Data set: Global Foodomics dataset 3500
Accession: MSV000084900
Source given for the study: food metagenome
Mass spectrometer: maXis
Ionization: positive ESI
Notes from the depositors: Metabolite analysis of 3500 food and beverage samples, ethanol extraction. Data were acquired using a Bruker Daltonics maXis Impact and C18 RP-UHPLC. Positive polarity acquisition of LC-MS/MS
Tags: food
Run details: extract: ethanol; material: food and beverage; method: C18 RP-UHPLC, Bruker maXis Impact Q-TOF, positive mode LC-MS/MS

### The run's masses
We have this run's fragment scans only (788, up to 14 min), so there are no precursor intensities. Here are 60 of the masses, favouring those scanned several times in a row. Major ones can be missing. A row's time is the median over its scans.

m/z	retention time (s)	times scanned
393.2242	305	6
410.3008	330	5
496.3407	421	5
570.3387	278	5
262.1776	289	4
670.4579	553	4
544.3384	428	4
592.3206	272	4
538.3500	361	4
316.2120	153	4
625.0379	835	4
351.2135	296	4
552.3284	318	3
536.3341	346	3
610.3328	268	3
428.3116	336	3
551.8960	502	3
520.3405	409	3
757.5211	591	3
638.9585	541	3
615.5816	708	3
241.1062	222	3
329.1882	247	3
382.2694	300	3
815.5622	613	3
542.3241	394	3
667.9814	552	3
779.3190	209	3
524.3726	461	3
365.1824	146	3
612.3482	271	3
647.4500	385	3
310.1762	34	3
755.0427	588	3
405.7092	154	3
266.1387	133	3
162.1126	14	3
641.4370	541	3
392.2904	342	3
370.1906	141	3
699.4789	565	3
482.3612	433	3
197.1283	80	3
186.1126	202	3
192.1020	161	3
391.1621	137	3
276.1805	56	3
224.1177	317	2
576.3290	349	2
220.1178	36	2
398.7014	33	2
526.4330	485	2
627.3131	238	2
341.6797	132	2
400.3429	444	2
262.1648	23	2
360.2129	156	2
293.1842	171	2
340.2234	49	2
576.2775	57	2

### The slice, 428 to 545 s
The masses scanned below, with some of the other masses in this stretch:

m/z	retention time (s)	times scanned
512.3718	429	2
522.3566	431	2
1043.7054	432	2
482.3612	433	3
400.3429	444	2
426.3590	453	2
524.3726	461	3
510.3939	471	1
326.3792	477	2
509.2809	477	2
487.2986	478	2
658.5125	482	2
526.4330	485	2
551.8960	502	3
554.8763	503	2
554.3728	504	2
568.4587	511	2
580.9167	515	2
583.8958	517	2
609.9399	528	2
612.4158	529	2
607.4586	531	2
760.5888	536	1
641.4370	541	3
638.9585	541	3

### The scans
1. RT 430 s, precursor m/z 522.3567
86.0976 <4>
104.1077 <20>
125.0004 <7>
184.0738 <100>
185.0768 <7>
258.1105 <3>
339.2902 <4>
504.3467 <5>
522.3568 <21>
Level 3: LPC 18:1 | C26H52NO7P | [M+H]+. Double-bond position and branching are not determined.
Peak assignments: 522.3568 = C26H53NO7P+ precursor | 504.3467 = C26H51NO6P+ loss of H2O | 339.2902 = C21H39O3+ | 184.0738 = C5H15NO4P+ | 125.0004 = C2H6O4P+ | 104.1077 = C5H14NO+ | 86.0976 = C5H12N+

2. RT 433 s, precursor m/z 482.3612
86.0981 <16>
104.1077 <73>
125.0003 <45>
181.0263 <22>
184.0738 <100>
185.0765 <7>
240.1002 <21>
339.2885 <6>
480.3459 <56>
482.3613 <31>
[M+H]+ of C24H52NO6P. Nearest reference: LPC O-16:0; the fit is partial. The spectrum gives chain length, not branching or attachment site.
Peak assignments: 482.3613 = C24H53NO6P+ precursor | 184.0738 = C5H15NO4P+ | 125.0003 = C2H6O4P+ | 104.1077 = C5H14NO+

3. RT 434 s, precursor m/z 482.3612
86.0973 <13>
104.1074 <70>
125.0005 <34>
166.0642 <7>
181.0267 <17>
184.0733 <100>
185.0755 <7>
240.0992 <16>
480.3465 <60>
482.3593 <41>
C24H52NO6P, [M+H]+: LPC O-16:0 or an isomer (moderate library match).
Peak assignments: 482.3593 = C24H53NO6P+ precursor | 184.0733 = C5H15NO4P+ | 166.0642 = C5H13NO3P+ | 125.0005 = C2H6O4P+ | 104.1074 = C5H14NO+ | 86.0973 = C5H12N+

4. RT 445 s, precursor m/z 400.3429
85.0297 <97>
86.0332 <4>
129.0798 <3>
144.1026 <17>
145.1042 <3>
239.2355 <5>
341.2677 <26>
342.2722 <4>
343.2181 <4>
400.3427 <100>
Level 3: CAR 16:0 | C23H45NO4 | [M+H]+. Branching and the place of the chain on the backbone are not determined.
Peak assignments: 400.3427 = C23H46NO4+ precursor | 341.2677 = C20H37O4+ loss of C3H9N | 144.1026 = C7H14NO2+

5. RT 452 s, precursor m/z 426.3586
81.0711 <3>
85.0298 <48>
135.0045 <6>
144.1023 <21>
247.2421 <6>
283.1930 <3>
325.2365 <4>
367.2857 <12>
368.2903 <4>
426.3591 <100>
CAR 18:1, C25H47NO4, [M+H]+; acylcarnitine by its class-specific fragments. The chain is known only by its carbons and double bonds.
Peak assignments: 426.3591 = C25H48NO4+ precursor | 367.2857 = C22H39O4+ loss of C3H9N | 325.2365 = C19H33O4+ | 283.1930 = C16H27O4+ | 247.2421 = C18H31+ | 144.1023 = C7H14NO2+ | 81.0711 = C6H9+

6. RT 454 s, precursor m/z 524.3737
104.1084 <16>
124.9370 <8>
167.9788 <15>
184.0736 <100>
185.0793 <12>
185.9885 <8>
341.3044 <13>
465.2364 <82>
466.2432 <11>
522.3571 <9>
Lipid: LPC 18:0 (C26H54NO7P, [M+H]+).
Peak assignments: 341.3044 = C21H41O3+ | 184.0736 = C5H15NO4P+

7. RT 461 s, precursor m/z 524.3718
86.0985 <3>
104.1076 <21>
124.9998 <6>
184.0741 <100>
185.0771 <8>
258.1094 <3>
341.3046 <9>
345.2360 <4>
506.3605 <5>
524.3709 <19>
Level 3: LPC 18:0 | C26H54NO7P | [M+H]+. Branching and the place of the chain on the backbone are not determined.
Peak assignments: 524.3709 = C26H55NO7P+ precursor | 506.3605 = C26H53NO6P+ loss of H2O | 341.3046 = C21H41O3+ | 184.0741 = C5H15NO4P+ | 124.9998 = C2H6O4P+ | 104.1076 = C5H14NO+

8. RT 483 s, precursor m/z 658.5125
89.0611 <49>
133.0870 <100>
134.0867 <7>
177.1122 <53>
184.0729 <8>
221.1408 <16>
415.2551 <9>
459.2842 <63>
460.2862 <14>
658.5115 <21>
C33H72NO11+; most likely C33H68O11 as [M+NH4]+. No structure assigned. (p = 0.91). Class: Organooxygen compounds.
Peak assignments: 658.5115 = C33H72NO11+ precursor | 415.2551 = C18H39O10+ | 221.1408 = C13H19NO2+• | 177.1122 = C8H17O4+ | 133.0870 = C6H13O3+
Ranked candidates for C33H68O11 [M+NH4]+: CCCCCCCCCCCC(C)OCCOCCOCCOCCOCCOCCOCCOCCOCCOCCO, p=0.13 | C13-Alcohol-10-ethoxylate, CCCCCCCCCCCCCOCCOCCOCCOCCOCCOCCOCCOCCOCCOCCO, p=0.11 | none of these, p=0.76

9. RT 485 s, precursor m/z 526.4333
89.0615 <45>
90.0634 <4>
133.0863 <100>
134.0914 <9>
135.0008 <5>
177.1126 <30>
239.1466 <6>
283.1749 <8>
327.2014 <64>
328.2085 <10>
C27H60NO8+; most likely C27H56O8 as [M+NH4]+. No structure assigned. (p = 0.97). Class: Organooxygen compounds.
Peak assignments: 327.2014 = C14H31O8+ | 283.1749 = C12H27O7+
Ranked candidates for C27H56O8 [M+NH4]+: CCCCCCCCCCCCCOCCOCCOCCOCCOCCOCCOCCO, p=0.19 | CCCCCCCCCCCC(C)OCCOCCOCCOCCOCCOCCOCCO (in silico), p=0.10 | none of these, p=0.71

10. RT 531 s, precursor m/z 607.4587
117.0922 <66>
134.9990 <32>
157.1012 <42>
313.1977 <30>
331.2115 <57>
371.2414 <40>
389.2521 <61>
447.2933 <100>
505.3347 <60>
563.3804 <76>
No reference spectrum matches. No confident formula. Fragments with one fitting formula: 157.1012 C12H13+, 117.0922 C6H13O2+.

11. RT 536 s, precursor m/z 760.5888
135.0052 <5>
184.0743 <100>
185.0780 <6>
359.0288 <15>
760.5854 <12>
C42H83NO8P+; most likely C42H82NO8P as [M+H]+. No structure assigned. (p = 0.88). Class: Glycerophospholipids.
Peak assignments: 760.5854 = C42H83NO8P+ precursor | 184.0743 = C5H15NO4P+

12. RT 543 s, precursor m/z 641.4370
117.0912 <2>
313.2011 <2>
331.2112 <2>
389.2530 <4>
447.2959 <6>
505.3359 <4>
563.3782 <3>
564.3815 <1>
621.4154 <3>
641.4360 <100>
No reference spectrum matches. Tentative formulas, best first: C34H61N2O9+ 0.14.

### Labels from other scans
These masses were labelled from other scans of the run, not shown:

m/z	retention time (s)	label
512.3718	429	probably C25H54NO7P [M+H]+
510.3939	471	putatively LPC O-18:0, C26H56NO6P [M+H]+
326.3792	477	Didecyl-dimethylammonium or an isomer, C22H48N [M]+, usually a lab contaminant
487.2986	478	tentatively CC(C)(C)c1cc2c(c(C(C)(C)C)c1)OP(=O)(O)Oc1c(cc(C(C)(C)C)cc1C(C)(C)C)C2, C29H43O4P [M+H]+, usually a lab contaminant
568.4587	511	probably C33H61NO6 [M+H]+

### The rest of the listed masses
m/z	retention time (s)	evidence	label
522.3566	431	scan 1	LPC 18:1, C26H52NO7P [M+H]+
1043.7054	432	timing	probably [2M+H]+ of the molecule that gives 522.3566 (LPC 18:1)
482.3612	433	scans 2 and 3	tentatively LPC O-16:0 or an isomer, C24H52NO6P [M+H]+
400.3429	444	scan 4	CAR 16:0, C23H45NO4 [M+H]+
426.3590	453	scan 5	CAR 18:1, C25H47NO4 [M+H]+
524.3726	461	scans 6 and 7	LPC 18:0, C26H54NO7P [M+H]+
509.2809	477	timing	probably [M+Na]+ of the molecule that gives 487.2986 (C29H43O4P), usually a lab contaminant
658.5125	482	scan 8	probably C33H68O11 [M+NH4]+
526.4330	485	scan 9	probably C27H56O8 [M+NH4]+
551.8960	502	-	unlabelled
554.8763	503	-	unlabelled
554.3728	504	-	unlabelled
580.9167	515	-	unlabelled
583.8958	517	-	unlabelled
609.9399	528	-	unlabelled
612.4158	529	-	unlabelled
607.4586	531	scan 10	unlabelled
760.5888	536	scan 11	probably C42H82NO8P [M+H]+
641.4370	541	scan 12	unlabelled
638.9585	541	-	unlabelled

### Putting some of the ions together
- At 431 s, 2 masses probably come from one molecule, LPC 18:1 (C26H52NO7P): 522.3566 [M+H]+ and 1043.7054 [2M+H]+.
- At 478 s, 2 masses probably come from one molecule, tentatively CC(C)(C)c1cc2c(c(C(C)(C)C)c1)OP(=O)(O)Oc1c(cc(C(C)(C)C)cc1C(C)(C)C)C2 (C29H43O4P), usually a lab contaminant: 487.2986 [M+H]+ and 509.2809 [M+Na]+.